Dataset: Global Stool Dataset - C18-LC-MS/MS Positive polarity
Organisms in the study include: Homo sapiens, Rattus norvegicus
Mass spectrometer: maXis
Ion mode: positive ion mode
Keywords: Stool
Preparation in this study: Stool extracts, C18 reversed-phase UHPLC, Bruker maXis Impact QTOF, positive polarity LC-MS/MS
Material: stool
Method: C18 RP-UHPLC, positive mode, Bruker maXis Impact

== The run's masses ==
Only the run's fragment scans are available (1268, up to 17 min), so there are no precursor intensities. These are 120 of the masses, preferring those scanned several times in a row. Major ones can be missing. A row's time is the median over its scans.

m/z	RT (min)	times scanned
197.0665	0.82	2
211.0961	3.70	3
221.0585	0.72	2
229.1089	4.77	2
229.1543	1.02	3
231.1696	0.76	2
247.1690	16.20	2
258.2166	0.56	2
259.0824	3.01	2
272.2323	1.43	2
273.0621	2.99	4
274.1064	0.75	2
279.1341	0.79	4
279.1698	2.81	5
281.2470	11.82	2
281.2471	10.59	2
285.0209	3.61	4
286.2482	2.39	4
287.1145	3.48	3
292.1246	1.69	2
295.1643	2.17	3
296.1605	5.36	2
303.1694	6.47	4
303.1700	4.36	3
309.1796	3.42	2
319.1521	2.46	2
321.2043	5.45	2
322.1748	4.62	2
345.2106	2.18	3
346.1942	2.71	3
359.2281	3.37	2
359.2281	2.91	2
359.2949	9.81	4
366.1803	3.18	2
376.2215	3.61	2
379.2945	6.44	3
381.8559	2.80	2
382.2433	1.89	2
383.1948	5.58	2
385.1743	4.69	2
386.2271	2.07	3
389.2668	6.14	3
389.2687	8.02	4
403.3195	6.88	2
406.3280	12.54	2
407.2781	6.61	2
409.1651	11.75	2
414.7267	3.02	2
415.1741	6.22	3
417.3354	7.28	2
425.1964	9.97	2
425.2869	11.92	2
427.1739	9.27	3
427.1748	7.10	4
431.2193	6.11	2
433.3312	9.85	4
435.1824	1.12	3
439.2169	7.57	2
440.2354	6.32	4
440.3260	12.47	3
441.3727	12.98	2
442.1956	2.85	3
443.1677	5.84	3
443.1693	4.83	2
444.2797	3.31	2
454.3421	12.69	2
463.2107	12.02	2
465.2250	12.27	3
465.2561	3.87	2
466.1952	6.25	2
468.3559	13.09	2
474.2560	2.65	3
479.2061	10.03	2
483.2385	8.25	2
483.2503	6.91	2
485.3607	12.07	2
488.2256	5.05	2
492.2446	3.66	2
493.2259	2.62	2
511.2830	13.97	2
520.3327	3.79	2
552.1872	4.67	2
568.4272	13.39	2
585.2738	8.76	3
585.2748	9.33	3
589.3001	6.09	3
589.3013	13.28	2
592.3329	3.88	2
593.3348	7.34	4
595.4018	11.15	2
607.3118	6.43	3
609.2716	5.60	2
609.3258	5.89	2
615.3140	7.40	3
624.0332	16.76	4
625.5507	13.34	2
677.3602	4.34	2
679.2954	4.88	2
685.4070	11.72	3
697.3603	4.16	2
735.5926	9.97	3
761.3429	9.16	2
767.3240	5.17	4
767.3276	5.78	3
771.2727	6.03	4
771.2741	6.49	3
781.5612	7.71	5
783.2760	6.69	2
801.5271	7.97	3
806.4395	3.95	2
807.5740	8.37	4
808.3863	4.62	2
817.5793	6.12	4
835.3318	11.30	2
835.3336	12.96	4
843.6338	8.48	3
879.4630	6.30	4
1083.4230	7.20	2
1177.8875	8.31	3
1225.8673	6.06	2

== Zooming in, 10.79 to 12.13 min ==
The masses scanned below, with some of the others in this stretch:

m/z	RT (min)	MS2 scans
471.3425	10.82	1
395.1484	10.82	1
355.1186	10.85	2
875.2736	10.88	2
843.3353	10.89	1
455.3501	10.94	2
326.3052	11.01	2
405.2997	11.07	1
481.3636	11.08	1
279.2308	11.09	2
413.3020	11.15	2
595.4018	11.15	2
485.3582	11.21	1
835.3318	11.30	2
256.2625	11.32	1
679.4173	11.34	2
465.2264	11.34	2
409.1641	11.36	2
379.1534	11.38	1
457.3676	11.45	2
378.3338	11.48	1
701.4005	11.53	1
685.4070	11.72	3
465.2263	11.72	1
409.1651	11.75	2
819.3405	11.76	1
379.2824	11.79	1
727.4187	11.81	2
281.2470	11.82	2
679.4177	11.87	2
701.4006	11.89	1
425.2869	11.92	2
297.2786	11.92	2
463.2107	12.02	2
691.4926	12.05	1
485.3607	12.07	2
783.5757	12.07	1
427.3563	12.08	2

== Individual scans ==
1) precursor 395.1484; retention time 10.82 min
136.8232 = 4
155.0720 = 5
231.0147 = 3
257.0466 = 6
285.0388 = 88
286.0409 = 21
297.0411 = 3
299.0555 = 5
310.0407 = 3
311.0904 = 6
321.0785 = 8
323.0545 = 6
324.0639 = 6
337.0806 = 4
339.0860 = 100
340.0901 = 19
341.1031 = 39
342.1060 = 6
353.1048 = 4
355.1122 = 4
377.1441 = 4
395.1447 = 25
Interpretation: Ion C23H23O6+, likely [M+H]+ of C23H22O6; structure open. Class: Benzopyrans.
Candidates, with the chance of each:
C=CC(C)(C)c1c2c(c(O)c3c(=O)c4ccc(O)c(O)c4oc13)C=CC(C)(C)O2 as [M+H]+: 0.36
C=C(C)C(O)Cc1c(O)cc2oc3cc(O)c(O)c(CC=C(C)C)c3c(=O)c2c1O as [M+H-H2O]+: 0.06
not listed: 0.58
Peak formulas, by exact mass:
395.1447 precursor
339.0860 C19H15O6+ loss of C4H8
323.0545 C18H11O6+ loss of C5H12
311.0904 C18H15O5+ loss of C5H8O
299.0555 C16H11O6+ loss of C7H12
285.0388 C15H9O6+

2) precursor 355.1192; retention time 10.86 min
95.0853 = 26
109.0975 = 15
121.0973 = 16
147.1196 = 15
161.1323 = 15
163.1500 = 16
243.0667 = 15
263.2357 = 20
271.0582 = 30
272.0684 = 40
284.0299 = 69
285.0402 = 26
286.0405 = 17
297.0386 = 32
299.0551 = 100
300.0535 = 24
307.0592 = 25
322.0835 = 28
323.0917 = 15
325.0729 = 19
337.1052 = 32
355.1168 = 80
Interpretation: Tentative composition C20H19O6+.
Peak formulas, by exact mass:
355.1168 precursor
337.1052 C20H17O5+ loss of H2O
323.0917 C19H15O5+ loss of CH4O
322.0835 C19H14O5+•
307.0592 C18H11O5+
299.0551 C16H11O6+ loss of C4H8
297.0386 C16H9O6+ loss of C4H10
284.0299 C15H8O6+•
272.0684 C15H12O5+•
271.0582 C15H11O5+ loss of C5H8O
95.0853 C7H11+

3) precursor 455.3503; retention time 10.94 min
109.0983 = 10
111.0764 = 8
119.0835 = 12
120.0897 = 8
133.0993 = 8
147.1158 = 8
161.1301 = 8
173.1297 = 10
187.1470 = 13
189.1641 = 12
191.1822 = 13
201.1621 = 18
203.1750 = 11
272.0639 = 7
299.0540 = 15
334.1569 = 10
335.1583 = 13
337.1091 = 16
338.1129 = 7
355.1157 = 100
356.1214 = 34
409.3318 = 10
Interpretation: Composition C30H47O3+; not identified further. Much of the strong signal is not assigned to this ion.

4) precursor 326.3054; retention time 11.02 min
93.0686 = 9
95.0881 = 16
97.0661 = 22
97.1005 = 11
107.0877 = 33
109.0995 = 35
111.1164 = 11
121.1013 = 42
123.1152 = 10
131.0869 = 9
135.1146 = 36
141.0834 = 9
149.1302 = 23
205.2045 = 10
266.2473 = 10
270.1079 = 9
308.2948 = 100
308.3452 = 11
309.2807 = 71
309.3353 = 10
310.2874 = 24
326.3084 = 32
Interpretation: Composition C20H40NO2+; not identified further.

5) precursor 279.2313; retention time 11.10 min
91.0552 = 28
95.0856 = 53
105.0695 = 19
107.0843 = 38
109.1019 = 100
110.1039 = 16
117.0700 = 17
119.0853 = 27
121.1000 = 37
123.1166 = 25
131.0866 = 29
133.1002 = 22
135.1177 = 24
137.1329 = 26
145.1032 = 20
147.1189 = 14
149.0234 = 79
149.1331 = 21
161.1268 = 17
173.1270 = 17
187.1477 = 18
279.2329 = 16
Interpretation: Composition C18H31O2+; not identified further. This scan alone may not settle the call.

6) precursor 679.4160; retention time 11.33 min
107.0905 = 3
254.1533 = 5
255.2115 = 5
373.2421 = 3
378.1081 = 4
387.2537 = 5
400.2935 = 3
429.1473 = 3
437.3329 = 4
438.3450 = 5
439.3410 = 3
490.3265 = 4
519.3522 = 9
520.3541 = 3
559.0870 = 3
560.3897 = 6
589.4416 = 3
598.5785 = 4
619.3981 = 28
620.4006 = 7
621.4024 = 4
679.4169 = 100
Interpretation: Tentative composition C39H60NaO8+. This scan alone may not settle the call.

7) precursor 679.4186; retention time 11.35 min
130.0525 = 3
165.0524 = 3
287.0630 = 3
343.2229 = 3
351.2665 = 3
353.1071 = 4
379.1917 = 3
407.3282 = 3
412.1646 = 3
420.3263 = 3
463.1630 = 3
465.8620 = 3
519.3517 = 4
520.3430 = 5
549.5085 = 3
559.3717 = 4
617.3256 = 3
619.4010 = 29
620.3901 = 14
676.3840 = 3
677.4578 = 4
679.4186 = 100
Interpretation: Tentative composition C39H60NaO8+. This scan alone may not settle the call.

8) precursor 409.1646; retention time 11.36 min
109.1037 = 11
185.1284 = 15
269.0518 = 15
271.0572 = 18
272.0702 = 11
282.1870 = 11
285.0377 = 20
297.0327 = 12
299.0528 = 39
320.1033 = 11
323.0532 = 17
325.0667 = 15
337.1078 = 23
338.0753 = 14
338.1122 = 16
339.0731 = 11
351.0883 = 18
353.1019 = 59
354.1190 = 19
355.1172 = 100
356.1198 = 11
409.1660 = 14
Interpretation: Tentative composition C24H25O6+.
Candidates for C24H26O7 [M+H-H2O]+, with the chance of each:
Mangostenol, C=C(C)C(O)Cc1c(O)cc2oc3cc(O)c(OC)c(CC=C(C)C)c3c(=O)c2c1O: 0.22
COc1c(O)cc2oc3cc(O)c(CC=C(C)CO)c(O)c3c(=O)c2c1CC=C(C)C: 0.07
not listed: 0.71
Peak formulas, by exact mass:
409.1660 precursor
355.1172 C20H19O6+ loss of C4H6
353.1019 C20H17O6+ loss of C4H8
338.1122 C20H18O5+•
338.0753 C19H14O6+•
337.1078 C20H17O5+ loss of C4H8O
325.0667 C18H13O6+ loss of C6H12
323.0532 C18H11O6+ loss of C6H14
320.1033 C20H16O4+•
299.0528 C16H11O6+
285.0377 C15H9O6+
271.0572 C15H11O5+

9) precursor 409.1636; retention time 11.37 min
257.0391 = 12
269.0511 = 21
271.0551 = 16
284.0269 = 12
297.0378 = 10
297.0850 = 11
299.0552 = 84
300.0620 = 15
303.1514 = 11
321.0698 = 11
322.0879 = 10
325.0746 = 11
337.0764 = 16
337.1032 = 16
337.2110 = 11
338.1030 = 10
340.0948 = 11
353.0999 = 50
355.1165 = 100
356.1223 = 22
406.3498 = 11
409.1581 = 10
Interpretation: Tentative composition C24H25O6+.
Peak formulas, by exact mass:
409.1581 precursor
355.1165 C20H19O6+ loss of C4H6
353.0999 C20H17O6+ loss of C4H8
340.0948 C19H16O6+•
337.1032 C20H17O5+ loss of C4H8O
300.0620 C16H12O6+•
299.0552 C16H11O6+
297.0378 C16H9O6+

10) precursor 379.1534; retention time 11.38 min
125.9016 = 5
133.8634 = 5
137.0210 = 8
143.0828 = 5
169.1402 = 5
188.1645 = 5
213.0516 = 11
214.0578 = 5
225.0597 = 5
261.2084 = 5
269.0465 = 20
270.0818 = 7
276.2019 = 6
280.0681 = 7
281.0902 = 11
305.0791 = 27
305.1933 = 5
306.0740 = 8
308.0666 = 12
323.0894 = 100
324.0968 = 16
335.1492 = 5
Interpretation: Ion C23H23O5+, likely [M+H]+ of C23H22O5; structure open.
Peak formulas, by exact mass:
324.0968 C19H16O5+•
323.0894 C19H15O5+ loss of C4H8
308.0666 C18H12O5+•
305.0791 C19H13O4+ loss of C4H10O

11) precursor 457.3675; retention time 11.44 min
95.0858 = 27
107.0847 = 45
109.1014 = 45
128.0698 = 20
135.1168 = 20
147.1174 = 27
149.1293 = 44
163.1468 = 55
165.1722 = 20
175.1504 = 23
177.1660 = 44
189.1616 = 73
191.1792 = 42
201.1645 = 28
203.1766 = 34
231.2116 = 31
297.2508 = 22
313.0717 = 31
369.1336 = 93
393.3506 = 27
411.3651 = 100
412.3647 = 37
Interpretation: Composition C30H49O3+; not identified further. Much of the strong signal is not assigned to this ion.

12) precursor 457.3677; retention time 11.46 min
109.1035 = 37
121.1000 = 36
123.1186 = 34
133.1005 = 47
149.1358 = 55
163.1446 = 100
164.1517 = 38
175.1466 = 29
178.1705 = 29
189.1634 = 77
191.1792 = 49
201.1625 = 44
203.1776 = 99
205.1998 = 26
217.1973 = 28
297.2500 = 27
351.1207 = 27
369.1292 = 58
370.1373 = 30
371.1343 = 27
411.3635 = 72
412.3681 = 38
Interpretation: Composition C30H49O3+; not identified further. Much of the strong signal is not assigned to this ion.

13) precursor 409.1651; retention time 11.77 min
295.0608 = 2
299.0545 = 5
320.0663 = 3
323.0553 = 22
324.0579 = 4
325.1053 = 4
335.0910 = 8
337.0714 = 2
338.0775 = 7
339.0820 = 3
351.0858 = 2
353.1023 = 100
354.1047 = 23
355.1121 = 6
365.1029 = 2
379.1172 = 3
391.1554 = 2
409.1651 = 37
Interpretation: Composition C24H25O6+; not identified further. Class: Benzopyrans.
Peak formulas, by exact mass:
409.1651 precursor
353.1023 C20H17O6+ loss of C4H8
335.0910 C20H15O5+ loss of C4H10O
325.1053 C19H17O5+ loss of C5H8O
323.0553 C18H11O6+ loss of C6H14
299.0545 C16H11O6+

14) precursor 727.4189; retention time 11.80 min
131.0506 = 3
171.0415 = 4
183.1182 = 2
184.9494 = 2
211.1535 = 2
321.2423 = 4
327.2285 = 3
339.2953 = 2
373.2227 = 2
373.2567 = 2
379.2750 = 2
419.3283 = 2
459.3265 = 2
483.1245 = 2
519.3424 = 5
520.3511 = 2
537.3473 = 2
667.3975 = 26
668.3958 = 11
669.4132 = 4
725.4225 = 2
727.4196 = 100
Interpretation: Tentative composition C43H60NaO8+.
Peak formulas, by exact mass:
727.4196 precursor
537.3473 C41H45+
373.2227 C19H33O7+
321.2423 C20H33O3+
171.0415 C9H8NaO2+

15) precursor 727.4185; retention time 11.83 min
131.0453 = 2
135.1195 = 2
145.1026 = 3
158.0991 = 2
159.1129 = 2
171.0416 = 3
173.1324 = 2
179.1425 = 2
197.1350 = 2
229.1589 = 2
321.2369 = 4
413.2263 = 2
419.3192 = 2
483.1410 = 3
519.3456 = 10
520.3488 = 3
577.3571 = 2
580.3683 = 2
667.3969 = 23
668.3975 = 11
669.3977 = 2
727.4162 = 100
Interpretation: Tentative composition C43H60NaO8+.
Candidates for C43H60O8 [M+Na]+, with the chance of each:
CC(=O)OC1CC(C2CCC34CC23CCC2C3(C)CCC(OC(=O)C=Cc5ccccc5)C(C)(C)C3CC(OC(C)=O)C24C)COC1C(C)(C)O: 0.07
CC(=O)OC1CC2C(C)(C)C(OC(=O)C=Cc3ccccc3)CCC2(C)C2CCC34CC3(CCC4C3COC(C(C)(C)OC(C)=O)C(O)C3)C12C (in silico): 0.04
not listed: 0.89
Peak formulas, by exact mass:
727.4162 precursor
413.2263 C23H34NaO5+
321.2369 C18H34NaO3+
229.1589 C16H21O+
179.1425 C12H19O+
173.1324 C13H17+
171.0416 C9H8NaO2+
131.0453 C7H8NaO+

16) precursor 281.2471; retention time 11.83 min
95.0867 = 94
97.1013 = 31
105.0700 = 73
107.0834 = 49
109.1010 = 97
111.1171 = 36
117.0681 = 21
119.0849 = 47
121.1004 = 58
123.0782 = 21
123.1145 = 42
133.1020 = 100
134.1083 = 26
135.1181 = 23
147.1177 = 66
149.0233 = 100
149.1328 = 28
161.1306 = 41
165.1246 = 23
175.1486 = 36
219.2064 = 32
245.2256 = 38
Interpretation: Composition C18H33O2+; not identified further. This scan alone may not settle the call.

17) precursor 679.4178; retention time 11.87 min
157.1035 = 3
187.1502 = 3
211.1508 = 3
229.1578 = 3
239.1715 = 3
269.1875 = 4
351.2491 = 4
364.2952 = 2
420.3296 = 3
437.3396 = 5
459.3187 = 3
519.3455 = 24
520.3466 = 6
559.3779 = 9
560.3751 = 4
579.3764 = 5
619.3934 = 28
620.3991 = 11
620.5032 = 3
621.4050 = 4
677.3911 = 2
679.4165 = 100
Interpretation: Tentative composition C39H60NaO8+.
Peak formulas, by exact mass:
679.4165 precursor
619.3934 C37H56NaO6+ loss of C2H4O2
559.3779 C37H51O4+
459.3187 C30H44NaO2+
229.1578 C16H21O+

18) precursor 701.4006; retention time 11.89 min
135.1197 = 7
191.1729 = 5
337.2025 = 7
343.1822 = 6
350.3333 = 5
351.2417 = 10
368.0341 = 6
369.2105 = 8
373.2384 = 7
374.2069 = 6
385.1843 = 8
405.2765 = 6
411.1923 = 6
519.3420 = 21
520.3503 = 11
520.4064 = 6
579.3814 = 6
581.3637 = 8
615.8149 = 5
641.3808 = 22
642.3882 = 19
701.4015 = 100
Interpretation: Tentative composition C41H58NaO8+.
Peak formulas, by exact mass:
701.4015 precursor
581.3637 C39H49O4+
411.1923 C26H28NaO3+
385.1843 C19H29O8+

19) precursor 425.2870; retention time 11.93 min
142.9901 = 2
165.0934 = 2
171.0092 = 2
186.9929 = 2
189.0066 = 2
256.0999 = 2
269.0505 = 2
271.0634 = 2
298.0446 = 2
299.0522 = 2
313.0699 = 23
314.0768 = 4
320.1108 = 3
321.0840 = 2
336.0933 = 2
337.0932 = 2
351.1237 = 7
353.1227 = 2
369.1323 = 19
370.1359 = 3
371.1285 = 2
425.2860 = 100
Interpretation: Tentative composition C22H42NaO6+. Another ion of the same compound would help confirm this.

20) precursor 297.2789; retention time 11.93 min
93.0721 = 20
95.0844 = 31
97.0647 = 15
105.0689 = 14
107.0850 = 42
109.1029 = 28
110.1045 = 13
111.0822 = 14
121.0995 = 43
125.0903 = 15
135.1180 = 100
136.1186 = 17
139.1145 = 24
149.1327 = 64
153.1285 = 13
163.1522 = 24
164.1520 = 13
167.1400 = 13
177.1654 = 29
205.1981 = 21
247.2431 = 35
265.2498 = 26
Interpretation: Composition C19H37O2+; not identified further. This scan alone may not settle the call.

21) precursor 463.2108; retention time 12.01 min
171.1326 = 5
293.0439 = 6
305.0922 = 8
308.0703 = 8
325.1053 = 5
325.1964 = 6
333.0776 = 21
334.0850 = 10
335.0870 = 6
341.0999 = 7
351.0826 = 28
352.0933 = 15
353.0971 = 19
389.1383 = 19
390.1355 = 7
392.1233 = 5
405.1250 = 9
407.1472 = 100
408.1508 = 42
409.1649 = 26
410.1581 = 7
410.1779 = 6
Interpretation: Neutral losses: C4H8 to 407.1472.

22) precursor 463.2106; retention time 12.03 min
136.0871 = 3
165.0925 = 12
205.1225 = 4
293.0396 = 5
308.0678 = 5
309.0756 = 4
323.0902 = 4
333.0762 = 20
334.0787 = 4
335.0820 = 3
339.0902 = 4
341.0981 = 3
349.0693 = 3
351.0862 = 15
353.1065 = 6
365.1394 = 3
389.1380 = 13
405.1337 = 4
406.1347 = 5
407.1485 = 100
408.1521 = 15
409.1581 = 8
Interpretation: Neutral losses: C4H8 to 407.1485. Candidate ion formulas, none certain: C28H31O6+ 0.64. If C28H31O6+: fragment formulas: 407.1485 C24H23O6+, 389.1380 C24H21O5+, 351.0862 C20H15O6+, 333.0762 C20H13O5+, 323.0902 C19H15O5+, 309.0756 C18H13O5+, 205.1225 C13H17O2+.

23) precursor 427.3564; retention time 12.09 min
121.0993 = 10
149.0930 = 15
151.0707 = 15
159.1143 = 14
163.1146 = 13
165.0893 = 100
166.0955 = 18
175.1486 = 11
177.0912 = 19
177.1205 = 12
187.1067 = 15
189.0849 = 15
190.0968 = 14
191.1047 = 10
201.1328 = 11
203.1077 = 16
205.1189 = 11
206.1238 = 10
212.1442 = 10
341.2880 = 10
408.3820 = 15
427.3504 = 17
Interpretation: Composition C29H47O2+; not identified further.

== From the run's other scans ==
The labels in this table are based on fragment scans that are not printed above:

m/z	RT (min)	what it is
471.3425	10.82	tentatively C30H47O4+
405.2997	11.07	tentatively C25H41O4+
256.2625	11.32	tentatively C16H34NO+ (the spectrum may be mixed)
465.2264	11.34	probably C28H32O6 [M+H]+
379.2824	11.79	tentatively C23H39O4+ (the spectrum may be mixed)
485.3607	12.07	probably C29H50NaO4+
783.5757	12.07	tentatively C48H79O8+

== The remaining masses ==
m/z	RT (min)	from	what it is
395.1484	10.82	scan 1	probably C23H22O6 [M+H]+
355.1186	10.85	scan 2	tentatively C20H19O6+
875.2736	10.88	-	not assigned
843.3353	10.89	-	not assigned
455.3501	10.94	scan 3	probably C30H47O3+ (the spectrum may be mixed)
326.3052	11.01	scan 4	probably C20H40NO2+
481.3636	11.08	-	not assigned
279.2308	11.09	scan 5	probably C18H31O2+
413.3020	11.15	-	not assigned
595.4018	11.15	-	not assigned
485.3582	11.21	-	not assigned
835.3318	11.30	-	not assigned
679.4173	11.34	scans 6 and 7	tentatively C39H60NaO8+
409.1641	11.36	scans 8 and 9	tentatively C24H25O6+
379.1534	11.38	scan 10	probably C23H22O5 [M+H]+
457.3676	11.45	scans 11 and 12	probably C30H49O3+ (the spectrum may be mixed)
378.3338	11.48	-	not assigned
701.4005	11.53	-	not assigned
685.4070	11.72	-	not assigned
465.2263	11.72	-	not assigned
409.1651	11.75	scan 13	C24H25O6+
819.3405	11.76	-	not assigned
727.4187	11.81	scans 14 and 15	tentatively C43H60NaO8+
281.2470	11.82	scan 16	probably C18H33O2+
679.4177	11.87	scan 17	tentatively C39H60NaO8+
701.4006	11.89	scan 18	tentatively C41H58NaO8+
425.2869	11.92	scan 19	tentatively C22H42NaO6+
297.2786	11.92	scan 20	probably C19H37O2+
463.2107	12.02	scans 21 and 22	not assigned
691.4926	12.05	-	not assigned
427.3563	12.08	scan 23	probably C29H47O2+